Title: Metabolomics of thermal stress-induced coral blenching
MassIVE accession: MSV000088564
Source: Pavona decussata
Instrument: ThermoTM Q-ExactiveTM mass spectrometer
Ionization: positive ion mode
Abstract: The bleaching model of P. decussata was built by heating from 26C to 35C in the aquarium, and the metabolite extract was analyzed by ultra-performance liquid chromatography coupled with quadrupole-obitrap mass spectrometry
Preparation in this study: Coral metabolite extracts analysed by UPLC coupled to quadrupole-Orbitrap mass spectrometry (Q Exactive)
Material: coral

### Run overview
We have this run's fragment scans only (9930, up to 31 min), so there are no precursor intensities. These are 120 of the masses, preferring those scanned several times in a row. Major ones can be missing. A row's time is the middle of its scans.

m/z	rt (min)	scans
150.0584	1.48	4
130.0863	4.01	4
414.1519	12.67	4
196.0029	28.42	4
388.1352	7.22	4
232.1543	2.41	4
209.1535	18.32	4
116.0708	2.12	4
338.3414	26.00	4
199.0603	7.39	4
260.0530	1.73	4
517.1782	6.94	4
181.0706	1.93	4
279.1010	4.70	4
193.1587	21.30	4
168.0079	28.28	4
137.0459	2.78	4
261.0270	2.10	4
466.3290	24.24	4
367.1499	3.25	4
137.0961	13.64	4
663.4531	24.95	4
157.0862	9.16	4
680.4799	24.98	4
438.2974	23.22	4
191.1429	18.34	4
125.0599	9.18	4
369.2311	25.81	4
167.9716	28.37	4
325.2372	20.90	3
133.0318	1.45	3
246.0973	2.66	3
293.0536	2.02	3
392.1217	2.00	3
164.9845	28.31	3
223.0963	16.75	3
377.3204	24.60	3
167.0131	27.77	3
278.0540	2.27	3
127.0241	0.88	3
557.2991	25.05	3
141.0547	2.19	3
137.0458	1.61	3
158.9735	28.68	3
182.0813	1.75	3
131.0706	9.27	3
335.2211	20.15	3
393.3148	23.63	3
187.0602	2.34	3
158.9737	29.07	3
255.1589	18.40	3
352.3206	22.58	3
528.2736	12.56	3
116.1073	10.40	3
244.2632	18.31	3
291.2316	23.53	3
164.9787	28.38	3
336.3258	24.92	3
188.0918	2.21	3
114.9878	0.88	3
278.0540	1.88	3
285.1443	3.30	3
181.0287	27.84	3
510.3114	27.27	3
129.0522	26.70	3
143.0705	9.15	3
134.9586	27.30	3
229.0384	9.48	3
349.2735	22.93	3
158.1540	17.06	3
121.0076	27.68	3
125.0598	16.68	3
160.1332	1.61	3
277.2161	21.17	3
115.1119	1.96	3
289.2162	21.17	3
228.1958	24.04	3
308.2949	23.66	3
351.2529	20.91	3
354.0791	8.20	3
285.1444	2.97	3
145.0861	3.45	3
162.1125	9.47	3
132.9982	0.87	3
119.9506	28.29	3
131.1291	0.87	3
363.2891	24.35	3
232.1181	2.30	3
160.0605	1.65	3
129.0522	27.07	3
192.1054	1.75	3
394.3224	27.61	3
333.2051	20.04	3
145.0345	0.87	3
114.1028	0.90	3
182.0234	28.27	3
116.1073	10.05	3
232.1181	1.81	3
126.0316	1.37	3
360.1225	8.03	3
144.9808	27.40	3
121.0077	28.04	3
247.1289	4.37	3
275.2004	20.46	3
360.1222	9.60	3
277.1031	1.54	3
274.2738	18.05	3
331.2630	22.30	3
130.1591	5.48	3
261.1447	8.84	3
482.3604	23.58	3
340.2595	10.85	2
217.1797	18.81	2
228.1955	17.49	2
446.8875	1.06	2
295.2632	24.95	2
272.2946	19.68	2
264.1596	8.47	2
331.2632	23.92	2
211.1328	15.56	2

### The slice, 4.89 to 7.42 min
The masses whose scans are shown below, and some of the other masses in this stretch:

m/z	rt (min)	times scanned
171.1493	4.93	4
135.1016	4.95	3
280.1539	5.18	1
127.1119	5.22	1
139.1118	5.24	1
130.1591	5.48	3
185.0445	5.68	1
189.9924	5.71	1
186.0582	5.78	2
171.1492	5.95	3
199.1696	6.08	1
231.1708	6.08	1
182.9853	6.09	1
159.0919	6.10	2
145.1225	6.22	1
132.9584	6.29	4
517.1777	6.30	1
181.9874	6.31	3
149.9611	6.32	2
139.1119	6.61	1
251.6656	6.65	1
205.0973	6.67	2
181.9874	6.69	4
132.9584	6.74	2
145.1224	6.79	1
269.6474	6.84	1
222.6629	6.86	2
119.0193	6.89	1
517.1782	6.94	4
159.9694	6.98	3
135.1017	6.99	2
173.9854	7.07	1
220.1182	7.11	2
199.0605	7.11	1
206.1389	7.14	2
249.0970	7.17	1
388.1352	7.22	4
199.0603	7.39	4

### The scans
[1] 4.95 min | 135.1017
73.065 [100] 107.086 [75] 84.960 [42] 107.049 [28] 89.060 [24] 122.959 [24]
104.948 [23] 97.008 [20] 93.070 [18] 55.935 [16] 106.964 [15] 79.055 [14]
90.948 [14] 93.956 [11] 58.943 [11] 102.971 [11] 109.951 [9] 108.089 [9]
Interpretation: Likely formula C6H14O3 ([M+H]+, ion C6H15O3+). Much of the strong signal is not assigned to this ion.

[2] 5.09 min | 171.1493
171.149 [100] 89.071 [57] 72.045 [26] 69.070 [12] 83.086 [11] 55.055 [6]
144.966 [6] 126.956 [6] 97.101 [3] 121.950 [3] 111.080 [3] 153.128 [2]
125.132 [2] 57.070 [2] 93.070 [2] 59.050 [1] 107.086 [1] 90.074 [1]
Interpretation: Tentatively 3-Cyclohexyl-1,1-dimethylurea, CN(C)C(=O)NC1CCCCC1 (C9H18N2O, [M+H]+).
Annotated peaks: 171.149: precursor; 111.080: C7H11O+ loss of C2H8N2; 97.101: C7H13+ loss of C2H6N2O; 89.071: C3H9N2O+ loss of C6H10; 83.086: C6H11+ loss of C3H8N2O; 72.045: C3H6NO+ loss of C6H13N; 69.070: C5H9+; 55.055: C4H7+
Structure candidates for C9H18N2O [M+H]+, most likely first: 61% 3-Cyclohexyl-1,1-dimethylurea, CN(C)C(=O)NC1CCCCC1; 39% not listed

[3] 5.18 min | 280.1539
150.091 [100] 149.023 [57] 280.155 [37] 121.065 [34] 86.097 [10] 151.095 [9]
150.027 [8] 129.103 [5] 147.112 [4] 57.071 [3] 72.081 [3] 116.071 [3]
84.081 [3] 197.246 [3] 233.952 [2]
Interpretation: Best ion formula, uncertain: C15H22NO4+.
Annotated peaks: 280.155: precursor; 150.091: C9H12NO+; 149.023: C8H5O3+; 121.065: C8H9O+; 86.097: C5H12N+

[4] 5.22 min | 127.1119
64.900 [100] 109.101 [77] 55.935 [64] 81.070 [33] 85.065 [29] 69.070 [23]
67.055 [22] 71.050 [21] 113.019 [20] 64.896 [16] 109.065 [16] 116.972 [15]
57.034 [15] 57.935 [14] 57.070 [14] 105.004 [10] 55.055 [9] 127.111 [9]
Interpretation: Likely formula C8H14O ([M+H]+, ion C8H15O+). Much of the strong signal is not assigned to this ion.

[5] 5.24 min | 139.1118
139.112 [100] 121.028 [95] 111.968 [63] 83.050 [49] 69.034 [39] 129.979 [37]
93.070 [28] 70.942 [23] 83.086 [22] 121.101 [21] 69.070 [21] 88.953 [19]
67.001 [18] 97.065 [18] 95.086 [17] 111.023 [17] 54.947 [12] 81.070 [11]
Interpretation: Ion formula C9H15O+; adduct and structure open.

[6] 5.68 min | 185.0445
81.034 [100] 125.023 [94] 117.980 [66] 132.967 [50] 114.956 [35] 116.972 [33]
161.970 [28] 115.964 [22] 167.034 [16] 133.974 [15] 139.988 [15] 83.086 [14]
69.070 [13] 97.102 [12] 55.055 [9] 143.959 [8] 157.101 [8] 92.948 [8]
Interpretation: Likely formula C8H8O5 ([M+H]+, ion C8H9O5+). Much of the strong signal is not assigned to this ion.

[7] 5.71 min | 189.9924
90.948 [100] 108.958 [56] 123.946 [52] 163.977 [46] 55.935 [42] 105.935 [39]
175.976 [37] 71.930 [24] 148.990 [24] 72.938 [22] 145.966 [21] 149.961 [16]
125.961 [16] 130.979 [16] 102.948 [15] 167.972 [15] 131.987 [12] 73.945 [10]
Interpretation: Likely inorganic or metal-containing ion.

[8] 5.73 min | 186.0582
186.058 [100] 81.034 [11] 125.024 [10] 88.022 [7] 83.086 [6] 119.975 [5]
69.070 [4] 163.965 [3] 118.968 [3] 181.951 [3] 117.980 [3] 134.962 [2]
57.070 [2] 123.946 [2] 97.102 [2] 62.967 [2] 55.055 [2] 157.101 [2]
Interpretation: Best ion formula, uncertain: C8H12NO2S+.

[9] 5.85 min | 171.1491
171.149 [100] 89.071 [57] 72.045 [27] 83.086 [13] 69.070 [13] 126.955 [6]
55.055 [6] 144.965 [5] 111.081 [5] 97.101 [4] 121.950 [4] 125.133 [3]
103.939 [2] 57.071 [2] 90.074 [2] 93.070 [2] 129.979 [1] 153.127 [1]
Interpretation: Tentatively 3-Cyclohexyl-1,1-dimethylurea, CN(C)C(=O)NC1CCCCC1 (C9H18N2O, [M+H]+).
Annotated peaks: 171.149: precursor; 111.081: C7H11O+ loss of C2H8N2; 97.101: C7H13+ loss of C2H6N2O; 89.071: C3H9N2O+ loss of C6H10; 83.086: C6H11+ loss of C3H8N2O; 72.045: C3H6NO+ loss of C6H13N; 69.070: C5H9+; 55.055: C4H7+
Structure candidates for C9H18N2O [M+H]+, most likely first: 60% 3-Cyclohexyl-1,1-dimethylurea, CN(C)C(=O)NC1CCCCC1; 40% not listed

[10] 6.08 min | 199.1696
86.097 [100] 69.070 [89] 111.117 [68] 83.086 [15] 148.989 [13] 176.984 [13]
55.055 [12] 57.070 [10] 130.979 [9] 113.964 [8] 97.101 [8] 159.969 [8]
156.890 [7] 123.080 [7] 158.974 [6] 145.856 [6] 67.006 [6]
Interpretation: Fragments with one fitting formula: 111.117 C8H15+, 97.101 C7H13+, 83.086 C6H11+, 69.070 C5H9+, 57.070 C4H9+, 55.055 C4H7+.

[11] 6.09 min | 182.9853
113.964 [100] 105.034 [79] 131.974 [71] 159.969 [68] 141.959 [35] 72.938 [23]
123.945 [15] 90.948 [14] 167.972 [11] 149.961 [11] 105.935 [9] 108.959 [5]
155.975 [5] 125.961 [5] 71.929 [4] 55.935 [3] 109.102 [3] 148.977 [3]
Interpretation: Likely inorganic or metal-containing ion.

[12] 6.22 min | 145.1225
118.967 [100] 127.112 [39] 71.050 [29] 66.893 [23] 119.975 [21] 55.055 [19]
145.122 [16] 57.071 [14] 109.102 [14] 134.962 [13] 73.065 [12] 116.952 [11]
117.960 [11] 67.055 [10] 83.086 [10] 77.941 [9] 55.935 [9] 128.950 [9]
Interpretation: Likely formula C8H16O2 ([M+H]+, ion C8H17O2+). Much of the strong signal is not assigned to this ion.

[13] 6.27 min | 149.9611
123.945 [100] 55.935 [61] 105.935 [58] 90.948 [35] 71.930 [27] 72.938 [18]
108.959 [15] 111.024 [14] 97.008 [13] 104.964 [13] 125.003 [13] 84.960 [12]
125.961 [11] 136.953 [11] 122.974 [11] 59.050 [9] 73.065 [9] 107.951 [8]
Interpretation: Likely inorganic or metal-containing ion.

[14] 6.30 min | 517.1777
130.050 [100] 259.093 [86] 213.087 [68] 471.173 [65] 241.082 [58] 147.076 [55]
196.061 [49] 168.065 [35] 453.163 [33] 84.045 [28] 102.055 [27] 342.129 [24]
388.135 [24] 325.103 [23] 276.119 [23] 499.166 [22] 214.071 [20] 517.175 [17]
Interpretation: Best ion formula, uncertain: C20H29N4O12+. Class: Carboxylic acids and derivatives.
Annotated peaks: 517.175: precursor; 471.173: C19H27N4O10+ loss of CH2O2; 453.163: C19H25N4O9+ loss of CH2O2 + H2O; 388.135: C15H22N3O9+; 325.103: C14H17N2O7+; 276.119: C10H18N3O6+; 259.093: C10H15N2O6+; 241.082: C10H13N2O5+; 214.071: C9H12NO5+; 213.087: C9H13N2O4+; 196.061: C9H10NO4+; 168.065: C8H10NO3+; 147.076: C5H11N2O3+; 130.050: C5H8NO3+; 102.055: C4H8NO2+; 84.045: C4H6NO+

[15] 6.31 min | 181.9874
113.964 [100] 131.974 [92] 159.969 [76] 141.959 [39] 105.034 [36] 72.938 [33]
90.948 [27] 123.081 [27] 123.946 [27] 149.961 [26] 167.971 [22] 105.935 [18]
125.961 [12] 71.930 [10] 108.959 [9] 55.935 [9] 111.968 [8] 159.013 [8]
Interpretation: Likely inorganic or metal-containing ion.

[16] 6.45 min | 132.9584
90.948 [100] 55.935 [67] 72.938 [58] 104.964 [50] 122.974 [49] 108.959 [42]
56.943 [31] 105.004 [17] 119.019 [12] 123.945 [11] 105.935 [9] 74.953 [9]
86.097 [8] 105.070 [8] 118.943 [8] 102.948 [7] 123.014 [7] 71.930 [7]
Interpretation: Likely inorganic or metal-containing ion.

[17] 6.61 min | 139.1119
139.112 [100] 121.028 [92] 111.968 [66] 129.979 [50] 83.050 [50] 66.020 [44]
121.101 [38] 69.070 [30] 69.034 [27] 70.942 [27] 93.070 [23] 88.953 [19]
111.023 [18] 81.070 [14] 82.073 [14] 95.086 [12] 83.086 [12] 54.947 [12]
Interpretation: Ion formula C9H15O+; adduct and structure open.

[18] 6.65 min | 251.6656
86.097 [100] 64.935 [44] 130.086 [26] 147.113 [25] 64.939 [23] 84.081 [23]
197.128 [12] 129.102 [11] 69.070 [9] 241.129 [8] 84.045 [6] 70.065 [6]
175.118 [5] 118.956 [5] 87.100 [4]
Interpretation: Unknown.

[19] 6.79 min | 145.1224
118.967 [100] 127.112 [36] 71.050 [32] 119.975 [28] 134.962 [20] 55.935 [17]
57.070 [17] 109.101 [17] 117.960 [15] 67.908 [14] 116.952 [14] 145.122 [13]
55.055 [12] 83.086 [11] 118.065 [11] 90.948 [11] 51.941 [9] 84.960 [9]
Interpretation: Likely formula C8H16O2 ([M+H]+, ion C8H17O2+). Much of the strong signal is not assigned to this ion.

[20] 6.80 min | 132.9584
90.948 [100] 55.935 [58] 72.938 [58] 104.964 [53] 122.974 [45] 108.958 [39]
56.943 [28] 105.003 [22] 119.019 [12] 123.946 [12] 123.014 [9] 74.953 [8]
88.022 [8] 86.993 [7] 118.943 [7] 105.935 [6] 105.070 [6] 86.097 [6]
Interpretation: Likely inorganic or metal-containing ion.

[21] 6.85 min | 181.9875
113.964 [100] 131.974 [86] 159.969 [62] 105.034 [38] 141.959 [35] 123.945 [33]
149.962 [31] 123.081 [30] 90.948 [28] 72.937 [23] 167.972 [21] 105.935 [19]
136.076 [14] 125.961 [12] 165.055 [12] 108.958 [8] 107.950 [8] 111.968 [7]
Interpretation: Likely inorganic or metal-containing ion.

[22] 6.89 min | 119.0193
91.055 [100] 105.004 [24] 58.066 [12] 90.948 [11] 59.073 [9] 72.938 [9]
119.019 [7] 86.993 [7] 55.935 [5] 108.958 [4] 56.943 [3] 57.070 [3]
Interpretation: Reads as magnesium adduct ion (MgC2H7O4+).

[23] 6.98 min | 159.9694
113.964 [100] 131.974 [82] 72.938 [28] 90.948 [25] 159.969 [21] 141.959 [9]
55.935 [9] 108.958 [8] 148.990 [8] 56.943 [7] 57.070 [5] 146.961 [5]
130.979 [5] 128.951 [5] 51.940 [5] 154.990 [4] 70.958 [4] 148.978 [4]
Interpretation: Likely inorganic or metal-containing ion.

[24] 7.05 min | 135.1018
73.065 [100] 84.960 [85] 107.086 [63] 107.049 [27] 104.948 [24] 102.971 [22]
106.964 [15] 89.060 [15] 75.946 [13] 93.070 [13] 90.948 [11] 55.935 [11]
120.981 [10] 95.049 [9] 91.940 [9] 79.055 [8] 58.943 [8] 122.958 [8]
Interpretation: Likely formula C6H14O3 ([M+H]+, ion C6H15O3+). Much of the strong signal is not assigned to this ion.

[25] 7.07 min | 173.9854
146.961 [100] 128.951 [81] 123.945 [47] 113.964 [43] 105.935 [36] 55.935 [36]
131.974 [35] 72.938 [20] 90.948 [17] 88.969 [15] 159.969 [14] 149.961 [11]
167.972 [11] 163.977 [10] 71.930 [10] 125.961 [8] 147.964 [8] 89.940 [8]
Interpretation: Likely inorganic or metal-containing ion.

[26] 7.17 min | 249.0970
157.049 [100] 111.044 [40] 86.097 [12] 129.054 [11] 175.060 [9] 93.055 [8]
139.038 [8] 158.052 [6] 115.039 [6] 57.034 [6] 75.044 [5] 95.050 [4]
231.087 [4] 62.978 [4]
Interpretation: Fragments with one fitting formula: 115.039 C5H7O3+, 111.044 C6H7O2+, 93.055 C3H9O3+, 86.097 C5H12N+, 75.044 C3H7O2+, 57.034 C3H5O+.

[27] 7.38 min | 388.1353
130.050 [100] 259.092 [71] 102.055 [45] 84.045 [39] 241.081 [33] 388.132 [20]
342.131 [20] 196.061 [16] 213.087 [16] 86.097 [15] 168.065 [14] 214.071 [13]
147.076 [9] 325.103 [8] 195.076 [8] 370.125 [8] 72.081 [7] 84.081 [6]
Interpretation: Ion formula C15H22N3O9+; adduct and structure open. Class: Carboxylic acids and derivatives.
Annotated peaks: 388.132: precursor; 370.125: C15H20N3O8+ loss of H2O; 342.131: C14H20N3O7+ loss of CH2O2; 325.103: C14H17N2O7+ loss of CH5NO2; 259.092: C10H15N2O6+; 214.071: C9H12NO5+; 213.087: C9H13N2O4+; 196.061: C9H10NO4+; 195.076: C9H11N2O3+; 168.065: C8H10NO3+; 147.076: C5H11N2O3+; 130.050: C5H8NO3+; 102.055: C4H8NO2+; 86.097: C5H12N+; 84.081: C5H10N+; 84.045: C4H6NO+; 72.081: C4H10N+

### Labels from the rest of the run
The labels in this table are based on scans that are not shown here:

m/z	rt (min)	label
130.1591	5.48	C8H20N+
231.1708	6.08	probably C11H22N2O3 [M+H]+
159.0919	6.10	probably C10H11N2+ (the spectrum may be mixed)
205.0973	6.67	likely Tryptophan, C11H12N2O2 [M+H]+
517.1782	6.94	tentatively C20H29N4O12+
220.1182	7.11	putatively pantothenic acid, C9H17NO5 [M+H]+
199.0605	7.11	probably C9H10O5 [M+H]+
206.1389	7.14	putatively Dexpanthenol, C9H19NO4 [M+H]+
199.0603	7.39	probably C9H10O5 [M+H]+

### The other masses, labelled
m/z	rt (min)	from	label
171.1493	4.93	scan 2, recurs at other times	tentatively 3-Cyclohexyl-1,1-dimethylurea, C9H18N2O [M+H]+ (perhaps background, or a peak's tail)
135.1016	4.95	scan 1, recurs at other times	probably C6H14O3 [M+H]+ (the spectrum may be mixed) (perhaps background, or a peak's tail)
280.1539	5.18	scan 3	tentatively C15H22NO4+
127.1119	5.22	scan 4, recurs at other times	probably C8H14O [M+H]+ (the spectrum may be mixed) (perhaps background, or a peak's tail)
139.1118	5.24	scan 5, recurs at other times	probably C9H15O+ (perhaps background, or a peak's tail)
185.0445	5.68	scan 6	probably C8H8O5 [M+H]+ (the spectrum may be mixed)
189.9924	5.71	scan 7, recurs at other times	probably an inorganic or metal-containing ion (perhaps background, or a peak's tail)
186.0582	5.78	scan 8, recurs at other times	tentatively C8H12NO2S+ (perhaps background, or a peak's tail)
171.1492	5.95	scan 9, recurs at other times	tentatively 3-Cyclohexyl-1,1-dimethylurea, C9H18N2O [M+H]+ (perhaps background, or a peak's tail)
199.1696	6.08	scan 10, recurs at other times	unlabelled (perhaps background, or a peak's tail)
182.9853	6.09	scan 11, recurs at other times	probably an inorganic or metal-containing ion (perhaps background, or a peak's tail)
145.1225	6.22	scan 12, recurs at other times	probably C8H16O2 [M+H]+ (the spectrum may be mixed) (perhaps background, or a peak's tail)
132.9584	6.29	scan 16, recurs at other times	probably an inorganic or metal-containing ion (perhaps background, or a peak's tail)
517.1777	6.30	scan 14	tentatively C20H29N4O12+
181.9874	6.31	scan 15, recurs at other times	probably an inorganic or metal-containing ion (perhaps background, or a peak's tail)
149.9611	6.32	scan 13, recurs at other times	probably an inorganic or metal-containing ion (perhaps background, or a peak's tail)
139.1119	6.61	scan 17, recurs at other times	probably C9H15O+ (perhaps background, or a peak's tail)
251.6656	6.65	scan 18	unlabelled
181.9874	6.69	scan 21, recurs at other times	probably an inorganic or metal-containing ion (perhaps background, or a peak's tail)
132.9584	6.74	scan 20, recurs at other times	probably an inorganic or metal-containing ion (perhaps background, or a peak's tail)
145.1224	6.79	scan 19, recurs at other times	probably C8H16O2 [M+H]+ (the spectrum may be mixed) (perhaps background, or a peak's tail)
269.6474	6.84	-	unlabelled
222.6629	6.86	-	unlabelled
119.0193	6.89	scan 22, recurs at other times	probably a magnesium adduct ion (perhaps background, or a peak's tail)
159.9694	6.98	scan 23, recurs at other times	probably an inorganic or metal-containing ion (perhaps background, or a peak's tail)
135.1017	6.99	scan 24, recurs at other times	probably C6H14O3 [M+H]+ (the spectrum may be mixed) (perhaps background, or a peak's tail)
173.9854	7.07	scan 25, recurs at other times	probably an inorganic or metal-containing ion (perhaps background, or a peak's tail)
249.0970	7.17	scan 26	unlabelled
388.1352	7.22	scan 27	C15H22N3O9+